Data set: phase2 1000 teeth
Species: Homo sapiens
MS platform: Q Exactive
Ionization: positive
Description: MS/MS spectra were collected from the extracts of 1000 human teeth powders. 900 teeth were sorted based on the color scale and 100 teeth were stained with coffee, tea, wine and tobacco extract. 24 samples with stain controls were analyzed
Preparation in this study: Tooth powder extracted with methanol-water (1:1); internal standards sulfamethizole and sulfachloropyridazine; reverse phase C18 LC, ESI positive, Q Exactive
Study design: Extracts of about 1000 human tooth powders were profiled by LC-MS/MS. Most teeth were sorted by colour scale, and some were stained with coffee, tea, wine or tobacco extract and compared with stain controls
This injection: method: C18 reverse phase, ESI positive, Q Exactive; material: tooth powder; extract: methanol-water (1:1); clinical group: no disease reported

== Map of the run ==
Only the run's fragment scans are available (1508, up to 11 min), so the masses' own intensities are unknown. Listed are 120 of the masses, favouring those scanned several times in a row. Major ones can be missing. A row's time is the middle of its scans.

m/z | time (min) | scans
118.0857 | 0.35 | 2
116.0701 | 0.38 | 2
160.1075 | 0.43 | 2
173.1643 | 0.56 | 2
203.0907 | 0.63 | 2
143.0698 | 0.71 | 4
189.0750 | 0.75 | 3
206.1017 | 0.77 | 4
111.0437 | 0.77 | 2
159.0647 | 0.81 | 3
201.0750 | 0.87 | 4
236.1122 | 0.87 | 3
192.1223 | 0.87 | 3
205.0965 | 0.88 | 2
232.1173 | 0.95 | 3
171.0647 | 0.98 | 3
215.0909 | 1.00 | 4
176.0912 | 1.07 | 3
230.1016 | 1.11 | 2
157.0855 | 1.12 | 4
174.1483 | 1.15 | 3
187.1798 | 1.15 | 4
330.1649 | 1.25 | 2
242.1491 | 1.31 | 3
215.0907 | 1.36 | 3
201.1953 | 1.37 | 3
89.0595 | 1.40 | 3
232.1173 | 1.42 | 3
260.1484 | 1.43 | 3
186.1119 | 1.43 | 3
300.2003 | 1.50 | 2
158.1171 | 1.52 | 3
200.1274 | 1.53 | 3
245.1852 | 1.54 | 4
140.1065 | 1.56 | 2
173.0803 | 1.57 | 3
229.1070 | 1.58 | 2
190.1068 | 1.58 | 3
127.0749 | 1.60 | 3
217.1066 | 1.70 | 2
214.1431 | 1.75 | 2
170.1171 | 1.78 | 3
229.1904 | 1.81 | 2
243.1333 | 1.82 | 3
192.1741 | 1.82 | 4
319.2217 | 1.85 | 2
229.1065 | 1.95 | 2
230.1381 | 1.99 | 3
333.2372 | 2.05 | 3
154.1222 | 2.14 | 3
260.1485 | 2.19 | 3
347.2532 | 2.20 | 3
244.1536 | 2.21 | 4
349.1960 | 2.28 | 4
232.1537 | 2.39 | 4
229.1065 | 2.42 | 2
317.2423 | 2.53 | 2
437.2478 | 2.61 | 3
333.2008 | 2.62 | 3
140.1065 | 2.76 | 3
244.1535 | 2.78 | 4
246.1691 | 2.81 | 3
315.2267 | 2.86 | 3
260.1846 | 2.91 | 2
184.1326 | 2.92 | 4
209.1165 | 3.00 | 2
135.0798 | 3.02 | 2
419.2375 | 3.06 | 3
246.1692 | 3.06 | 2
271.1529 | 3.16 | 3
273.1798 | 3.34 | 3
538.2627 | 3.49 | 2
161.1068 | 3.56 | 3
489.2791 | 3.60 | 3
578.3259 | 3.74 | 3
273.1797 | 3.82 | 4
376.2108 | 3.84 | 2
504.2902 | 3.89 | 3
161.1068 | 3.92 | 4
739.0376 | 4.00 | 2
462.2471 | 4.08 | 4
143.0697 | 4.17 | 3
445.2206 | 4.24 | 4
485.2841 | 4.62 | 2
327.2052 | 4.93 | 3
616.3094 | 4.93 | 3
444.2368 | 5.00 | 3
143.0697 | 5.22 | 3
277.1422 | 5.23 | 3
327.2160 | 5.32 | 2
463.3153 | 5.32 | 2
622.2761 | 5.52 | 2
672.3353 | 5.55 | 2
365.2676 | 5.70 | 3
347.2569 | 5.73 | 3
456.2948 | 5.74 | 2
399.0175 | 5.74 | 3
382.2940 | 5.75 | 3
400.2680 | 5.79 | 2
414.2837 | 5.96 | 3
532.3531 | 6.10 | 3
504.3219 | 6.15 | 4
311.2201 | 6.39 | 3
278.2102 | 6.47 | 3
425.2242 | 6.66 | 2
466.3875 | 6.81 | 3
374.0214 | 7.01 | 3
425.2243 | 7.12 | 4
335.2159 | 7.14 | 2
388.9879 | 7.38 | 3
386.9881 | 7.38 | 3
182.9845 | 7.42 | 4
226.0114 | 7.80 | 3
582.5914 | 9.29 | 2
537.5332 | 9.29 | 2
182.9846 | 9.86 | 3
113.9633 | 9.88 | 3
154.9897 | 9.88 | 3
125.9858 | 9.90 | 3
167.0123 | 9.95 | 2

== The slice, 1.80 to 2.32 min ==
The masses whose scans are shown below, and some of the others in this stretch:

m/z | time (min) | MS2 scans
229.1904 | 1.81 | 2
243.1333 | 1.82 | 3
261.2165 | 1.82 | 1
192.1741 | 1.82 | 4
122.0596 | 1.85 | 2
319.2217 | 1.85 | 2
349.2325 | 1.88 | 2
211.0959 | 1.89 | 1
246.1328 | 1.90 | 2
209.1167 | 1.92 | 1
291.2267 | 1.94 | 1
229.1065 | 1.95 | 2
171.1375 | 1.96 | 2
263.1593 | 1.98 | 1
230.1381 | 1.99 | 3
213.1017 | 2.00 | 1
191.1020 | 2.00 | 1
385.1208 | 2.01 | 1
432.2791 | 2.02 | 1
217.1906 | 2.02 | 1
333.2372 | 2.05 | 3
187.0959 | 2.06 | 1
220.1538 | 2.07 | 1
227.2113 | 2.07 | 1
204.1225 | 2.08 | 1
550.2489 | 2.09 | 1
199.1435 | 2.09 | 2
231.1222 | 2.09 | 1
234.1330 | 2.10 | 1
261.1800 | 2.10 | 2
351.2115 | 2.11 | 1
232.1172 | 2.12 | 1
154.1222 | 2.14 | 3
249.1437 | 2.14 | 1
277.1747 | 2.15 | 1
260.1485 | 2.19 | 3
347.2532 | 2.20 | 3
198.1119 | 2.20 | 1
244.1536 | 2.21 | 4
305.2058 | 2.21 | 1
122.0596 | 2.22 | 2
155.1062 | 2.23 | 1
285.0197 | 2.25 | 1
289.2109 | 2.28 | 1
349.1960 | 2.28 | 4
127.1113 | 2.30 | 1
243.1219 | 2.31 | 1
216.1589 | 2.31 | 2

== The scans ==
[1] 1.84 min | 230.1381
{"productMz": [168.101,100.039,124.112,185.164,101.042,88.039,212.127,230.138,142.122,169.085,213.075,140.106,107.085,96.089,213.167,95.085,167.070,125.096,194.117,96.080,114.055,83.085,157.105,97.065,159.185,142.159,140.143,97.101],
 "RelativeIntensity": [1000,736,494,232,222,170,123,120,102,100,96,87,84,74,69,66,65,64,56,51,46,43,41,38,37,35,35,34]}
Mass differences fit H2O to 212.127. Assigned ions: 168.101 C9H14NO2+, 124.112 C8H14N+, 100.039 C4H6NO2+. C11H20NO4+; most likely C11H19NO4 as [M+H]+. No structure assigned.
Structure candidates for C11H19NO4 [M+H]+, most likely first:
  CCC=CCCCNC(CC(=O)O)C(=O)O (0.20)
  other (0.80)

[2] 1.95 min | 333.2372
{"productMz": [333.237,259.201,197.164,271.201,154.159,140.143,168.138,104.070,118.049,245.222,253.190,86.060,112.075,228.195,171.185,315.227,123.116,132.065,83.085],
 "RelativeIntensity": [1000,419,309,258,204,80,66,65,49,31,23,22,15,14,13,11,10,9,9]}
Fragment formulas: 271.201 C14H27N2O3+, 259.201 C13H27N2O3+, 197.164 C11H21N2O+. C16H33N2O5+; most likely C16H32N2O5 as [M+H]+. No structure assigned.

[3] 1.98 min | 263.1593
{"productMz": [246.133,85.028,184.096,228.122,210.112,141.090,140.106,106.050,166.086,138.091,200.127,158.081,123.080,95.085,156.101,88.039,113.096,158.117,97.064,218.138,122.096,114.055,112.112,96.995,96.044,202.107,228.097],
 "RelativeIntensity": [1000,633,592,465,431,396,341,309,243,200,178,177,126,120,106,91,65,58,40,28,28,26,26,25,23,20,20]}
Fragment formulas: 246.133 C11H20NO5+, 228.122 C11H18NO4+, 210.112 C11H16NO3+, 184.096 C9H14NO3+, 141.090 C8H13O2+, 85.028 C4H5O2+. Ion formula C11H23N2O5+; adduct and structure open.

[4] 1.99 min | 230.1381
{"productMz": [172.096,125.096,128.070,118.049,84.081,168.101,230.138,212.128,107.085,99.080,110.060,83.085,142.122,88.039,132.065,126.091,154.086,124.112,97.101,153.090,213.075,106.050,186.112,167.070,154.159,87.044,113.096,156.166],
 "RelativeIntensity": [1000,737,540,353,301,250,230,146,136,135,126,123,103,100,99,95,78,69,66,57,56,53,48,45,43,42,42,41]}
Fragment formulas: 172.096 C8H14NO3+, 125.096 C8H13O+. C11H20NO4+; most likely C11H19NO4 as [M+H]+. No structure assigned.

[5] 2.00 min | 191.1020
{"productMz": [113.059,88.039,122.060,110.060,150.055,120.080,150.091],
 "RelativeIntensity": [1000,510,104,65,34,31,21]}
Fragments: 113.059 C6H9O2+, 88.039 C3H6NO2+. [M+NH4]+ of C7H11NO4, probably 2-carbamoyloxyethyl 2-methylprop-2-enoate, C=C(C)C(=O)OCCOC(N)=O.
Structure candidates for C7H11NO4 [M+NH4]+, most likely first:
  2-carbamoyloxyethyl 2-methylprop-2-enoate, C=C(C)C(=O)OCCOC(N)=O (0.81)
  other (0.19)

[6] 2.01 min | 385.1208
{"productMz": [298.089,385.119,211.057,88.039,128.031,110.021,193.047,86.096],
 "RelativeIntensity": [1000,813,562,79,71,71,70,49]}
Small ions: 88.039 C3H6NO2+. Formula candidates: C14H22N2NaO9+ 0.30.

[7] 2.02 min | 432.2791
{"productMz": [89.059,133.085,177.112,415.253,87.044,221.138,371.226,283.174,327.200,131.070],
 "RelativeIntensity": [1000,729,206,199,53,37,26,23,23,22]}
Mass differences fit NH3 to 415.253. Fragments: 415.253 C18H39O10+, 177.112 C8H17O4+, 133.085 C6H13O3+, 89.059 C4H9O2+, 87.044 C4H7O2+. [M+NH4]+ of C18H38O10, probably Nonaethylene glycol, OCCOCCOCCOCCOCCOCCOCCOCCOCCO.
Structure candidates for C18H38O10 [M+NH4]+, most likely first:
  Nonaethylene glycol, OCCOCCOCCOCCOCCOCCOCCOCCOCCO (0.88)
  other (0.12)

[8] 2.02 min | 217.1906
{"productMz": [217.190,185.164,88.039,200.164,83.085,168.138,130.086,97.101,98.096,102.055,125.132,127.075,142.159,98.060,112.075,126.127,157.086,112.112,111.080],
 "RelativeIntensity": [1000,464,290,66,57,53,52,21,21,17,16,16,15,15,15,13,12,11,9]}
Peaks explained: 185.164 C10H21N2O+, 88.039 C3H6NO2+. Ion formula C11H25N2O2+; adduct and structure open.

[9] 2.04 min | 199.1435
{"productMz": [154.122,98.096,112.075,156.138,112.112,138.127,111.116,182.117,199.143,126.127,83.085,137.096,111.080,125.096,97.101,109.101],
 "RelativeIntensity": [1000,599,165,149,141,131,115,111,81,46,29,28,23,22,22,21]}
Assigned ions: 154.122 C9H16NO+, 112.075 C6H10NO+, 98.096 C6H12N+. Ion formula C10H19N2O2+; adduct and structure open.

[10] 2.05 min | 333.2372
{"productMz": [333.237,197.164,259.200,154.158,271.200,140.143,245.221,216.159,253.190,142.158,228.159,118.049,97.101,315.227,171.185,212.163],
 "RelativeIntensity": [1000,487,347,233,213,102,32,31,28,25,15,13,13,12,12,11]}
Assigned product ions: 259.200 C13H27N2O3+, 197.164 C11H21N2O+. C16H33N2O5+; most likely C16H32N2O5 as [M+H]+. No structure assigned. Class: Carboxylic acids and derivatives.

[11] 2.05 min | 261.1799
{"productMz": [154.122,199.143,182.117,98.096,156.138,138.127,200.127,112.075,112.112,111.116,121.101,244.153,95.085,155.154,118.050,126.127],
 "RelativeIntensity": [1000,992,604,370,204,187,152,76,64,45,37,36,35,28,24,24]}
Assigned ions: 199.143 C10H19N2O2+, 182.117 C10H16NO2+, 154.122 C9H16NO+, 98.096 C6H12N+. Ion formula C12H25N2O4+; adduct and structure open.

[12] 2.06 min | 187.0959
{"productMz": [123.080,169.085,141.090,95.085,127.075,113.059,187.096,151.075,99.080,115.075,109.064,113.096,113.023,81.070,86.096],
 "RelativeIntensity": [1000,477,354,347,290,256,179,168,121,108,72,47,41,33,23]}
Fragments: 169.085 C9H13O3+, 123.080 C8H11O+. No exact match. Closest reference: Hydroxyphenyllactic acid, O=C(O)C(O)Cc1ccc(O)cc1 ([M+H]+ 183.0652), shifted by +4.0313 (+H4). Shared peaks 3, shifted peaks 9. Formula C9H14O4, [M+H]+. Most simply four more hydrogens, position undetermined. Treat the relationship as a lead only.

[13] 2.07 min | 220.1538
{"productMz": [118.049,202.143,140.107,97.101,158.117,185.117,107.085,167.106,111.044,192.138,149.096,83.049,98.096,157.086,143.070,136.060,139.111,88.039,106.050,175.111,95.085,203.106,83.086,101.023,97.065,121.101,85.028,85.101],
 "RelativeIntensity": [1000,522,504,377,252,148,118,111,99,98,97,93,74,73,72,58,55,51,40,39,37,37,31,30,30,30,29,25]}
Assigned product ions: 202.143 C10H20NO3+, 140.107 C8H14NO+, 118.049 C4H8NO3+, 97.101 C7H13+. Ion formula C10H22NO4+; adduct and structure open.

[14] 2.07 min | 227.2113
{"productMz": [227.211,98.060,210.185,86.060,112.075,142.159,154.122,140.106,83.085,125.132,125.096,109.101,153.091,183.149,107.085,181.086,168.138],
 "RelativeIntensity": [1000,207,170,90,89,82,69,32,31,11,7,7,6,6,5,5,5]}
Fragments: 210.185 C13H24NO+, 98.060 C5H8NO+. C13H27N2O+; most likely C13H26N2O as [M+H]+. No structure assigned.

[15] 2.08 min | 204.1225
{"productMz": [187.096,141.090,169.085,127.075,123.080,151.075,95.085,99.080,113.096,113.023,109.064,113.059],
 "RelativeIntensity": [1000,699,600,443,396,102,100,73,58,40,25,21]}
Elutes with scan 12, and together they fit one molecule, C9H14O4, as [M+H]+ there and [M+NH4]+ here. That would make the ion C9H18NO4+.

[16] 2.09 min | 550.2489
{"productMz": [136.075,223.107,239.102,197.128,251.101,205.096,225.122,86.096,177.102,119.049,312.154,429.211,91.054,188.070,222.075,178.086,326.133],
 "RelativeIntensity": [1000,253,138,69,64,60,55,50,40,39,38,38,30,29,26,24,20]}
Peaks explained: 223.107 C11H15N2O3+, 136.075 C8H10NO+. C25H36N5O9+; most likely C25H35N5O9 as [M+H]+. No structure assigned.
Structure candidates for C25H35N5O9 [M+H]+, most likely first:
  CC(C)CC(NC(=O)C1CCC(=O)N1)C(=O)NC(CO)C(=O)NC(Cc1ccc(O)cc1)C(=O)NCC(=O)O (in silico) (0.12)
  CCC(C)C(NC(=O)C1CCC(=O)N1)C(=O)NC(CO)C(=O)NC(Cc1ccc(O)cc1)C(=O)NCC(=O)O (in silico) (0.04)
  other (0.84)

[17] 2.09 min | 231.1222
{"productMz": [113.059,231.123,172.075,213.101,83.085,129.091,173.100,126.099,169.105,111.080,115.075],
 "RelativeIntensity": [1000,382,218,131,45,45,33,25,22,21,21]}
Assigned ions: 129.091 C7H13O2+, 113.059 C6H9O2+, 83.085 C6H11+. Tentative composition C11H19O5+.

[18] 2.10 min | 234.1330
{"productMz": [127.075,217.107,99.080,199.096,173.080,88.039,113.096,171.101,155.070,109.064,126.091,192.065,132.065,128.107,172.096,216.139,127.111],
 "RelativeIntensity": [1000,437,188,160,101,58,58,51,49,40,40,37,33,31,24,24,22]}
Fragments: 217.107 C10H17O5+, 127.075 C7H11O2+, 99.080 C6H11O+. C10H20NO5+; most likely C10H16O5 as [M+NH4]+. No structure assigned.

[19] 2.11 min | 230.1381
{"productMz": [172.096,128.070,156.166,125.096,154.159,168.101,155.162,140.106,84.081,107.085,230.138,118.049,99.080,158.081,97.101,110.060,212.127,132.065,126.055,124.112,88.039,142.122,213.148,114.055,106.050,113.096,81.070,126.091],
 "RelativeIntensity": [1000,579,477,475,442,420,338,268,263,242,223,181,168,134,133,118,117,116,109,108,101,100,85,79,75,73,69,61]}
Mass differences fit H2O to 212.127, C6H10O4 to 84.081. Assigned ions: 172.096 C8H14NO3+, 168.101 C9H14NO2+, 140.106 C8H14NO+, 128.070 C6H10NO2+, 125.096 C8H13O+, 84.081 C5H10N+. C11H20NO4+; most likely C11H19NO4 as [M+H]+. No structure assigned.

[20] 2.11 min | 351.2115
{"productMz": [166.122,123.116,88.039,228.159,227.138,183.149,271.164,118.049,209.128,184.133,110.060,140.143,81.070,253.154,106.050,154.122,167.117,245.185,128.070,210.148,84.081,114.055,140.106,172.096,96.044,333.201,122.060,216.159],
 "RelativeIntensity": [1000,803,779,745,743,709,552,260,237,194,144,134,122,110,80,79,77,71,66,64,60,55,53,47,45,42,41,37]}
Small ions: 166.122 C10H16NO+, 123.116 C9H15+, 118.049 C4H8NO3+, 110.060 C6H8NO+, 88.039 C3H6NO2+. Formula candidates: C15H31N2O7+ 0.47.

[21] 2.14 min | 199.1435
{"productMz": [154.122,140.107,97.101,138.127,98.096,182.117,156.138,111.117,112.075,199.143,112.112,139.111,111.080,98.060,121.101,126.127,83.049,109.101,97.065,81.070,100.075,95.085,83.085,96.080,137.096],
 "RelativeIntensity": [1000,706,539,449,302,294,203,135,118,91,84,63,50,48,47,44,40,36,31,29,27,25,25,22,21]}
Peaks explained: 154.122 C9H16NO+, 140.107 C8H14NO+, 97.101 C7H13+. Ion formula C10H19N2O2+; adduct and structure open.

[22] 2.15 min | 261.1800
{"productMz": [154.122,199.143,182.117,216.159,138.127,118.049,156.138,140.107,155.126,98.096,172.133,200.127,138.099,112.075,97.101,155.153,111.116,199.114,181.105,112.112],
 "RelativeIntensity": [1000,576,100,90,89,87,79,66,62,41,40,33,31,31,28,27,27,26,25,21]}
Fragments: 216.159 C11H22NO3+, 199.143 C10H19N2O2+, 182.117 C10H16NO2+, 154.122 C9H16NO+. Ion formula C12H25N2O4+; adduct and structure open.

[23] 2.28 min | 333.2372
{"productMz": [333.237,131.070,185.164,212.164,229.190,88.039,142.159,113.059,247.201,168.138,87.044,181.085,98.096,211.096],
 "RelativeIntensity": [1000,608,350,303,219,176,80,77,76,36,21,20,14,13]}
Fragment formulas: 229.190 C12H25N2O2+, 212.164 C12H22NO2+, 185.164 C10H21N2O+, 131.070 C6H11O3+. C16H33N2O5+; most likely C16H32N2O5 as [M+H]+. No structure assigned. Class: Carboxylic acids and derivatives.

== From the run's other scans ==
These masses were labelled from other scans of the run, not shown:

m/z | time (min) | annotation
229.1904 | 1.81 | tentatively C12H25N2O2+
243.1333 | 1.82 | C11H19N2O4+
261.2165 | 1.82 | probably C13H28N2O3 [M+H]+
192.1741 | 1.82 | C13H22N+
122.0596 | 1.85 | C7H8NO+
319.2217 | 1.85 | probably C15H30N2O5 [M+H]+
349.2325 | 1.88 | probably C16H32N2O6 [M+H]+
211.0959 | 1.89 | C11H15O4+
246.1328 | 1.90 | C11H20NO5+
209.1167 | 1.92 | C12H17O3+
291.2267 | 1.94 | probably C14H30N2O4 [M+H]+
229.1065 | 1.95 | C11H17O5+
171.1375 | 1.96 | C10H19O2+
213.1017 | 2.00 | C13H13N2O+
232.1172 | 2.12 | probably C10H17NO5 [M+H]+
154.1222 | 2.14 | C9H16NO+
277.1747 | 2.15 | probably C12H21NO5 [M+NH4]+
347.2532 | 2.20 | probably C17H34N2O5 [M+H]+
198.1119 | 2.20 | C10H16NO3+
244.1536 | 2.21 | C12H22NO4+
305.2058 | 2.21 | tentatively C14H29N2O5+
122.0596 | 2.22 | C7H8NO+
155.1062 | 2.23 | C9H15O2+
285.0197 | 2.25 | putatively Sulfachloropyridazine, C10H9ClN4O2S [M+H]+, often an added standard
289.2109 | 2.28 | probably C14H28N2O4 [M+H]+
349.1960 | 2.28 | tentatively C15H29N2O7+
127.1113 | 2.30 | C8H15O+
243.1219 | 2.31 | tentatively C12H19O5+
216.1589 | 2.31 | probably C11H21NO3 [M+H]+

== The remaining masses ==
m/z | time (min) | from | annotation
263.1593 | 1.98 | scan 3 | C11H23N2O5+
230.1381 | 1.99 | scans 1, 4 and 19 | probably C11H19NO4 [M+H]+
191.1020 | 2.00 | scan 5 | likely 2-carbamoyloxyethyl 2-methylprop-2-enoate, C7H11NO4 [M+NH4]+
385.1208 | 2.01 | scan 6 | not assigned
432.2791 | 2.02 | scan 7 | likely Nonaethylene glycol, C18H38O10 [M+NH4]+, usually a lab contaminant
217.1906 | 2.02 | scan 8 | C11H25N2O2+
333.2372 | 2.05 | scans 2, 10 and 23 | probably C16H32N2O5 [M+H]+
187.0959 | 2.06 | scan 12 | probably C9H14O4 [M+H]+
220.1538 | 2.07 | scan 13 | C10H22NO4+
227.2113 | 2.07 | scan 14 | probably C13H26N2O [M+H]+
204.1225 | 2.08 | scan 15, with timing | probably [M+NH4]+ of the molecule that gives 187.0959 (C9H14O4)
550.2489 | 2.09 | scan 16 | probably C25H35N5O9 [M+H]+
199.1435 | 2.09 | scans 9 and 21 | C10H19N2O2+
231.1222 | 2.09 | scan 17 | tentatively C11H19O5+
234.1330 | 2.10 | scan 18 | probably C10H16O5 [M+NH4]+
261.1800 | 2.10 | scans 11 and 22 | C12H25N2O4+
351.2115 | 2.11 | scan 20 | not assigned
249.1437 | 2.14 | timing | probably [M+NH4]+ of the molecule that gives 232.1172 (C10H17NO5)
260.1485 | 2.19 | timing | probably [M+H]+ of the molecule that gives 277.1747 (C12H21NO5)

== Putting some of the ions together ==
- At 2.06 min, 2 masses probably come from one molecule, C9H14O4: 187.0959 [M+H]+ and 204.1225 [M+NH4]+.
- At 2.12 min, 2 masses probably come from one molecule, C10H17NO5: 232.1172 [M+H]+ and 249.1437 [M+NH4]+.
- At 2.15 min, 2 masses probably come from one molecule, C12H21NO5: 277.1747 [M+NH4]+ and 260.1485 [M+H]+.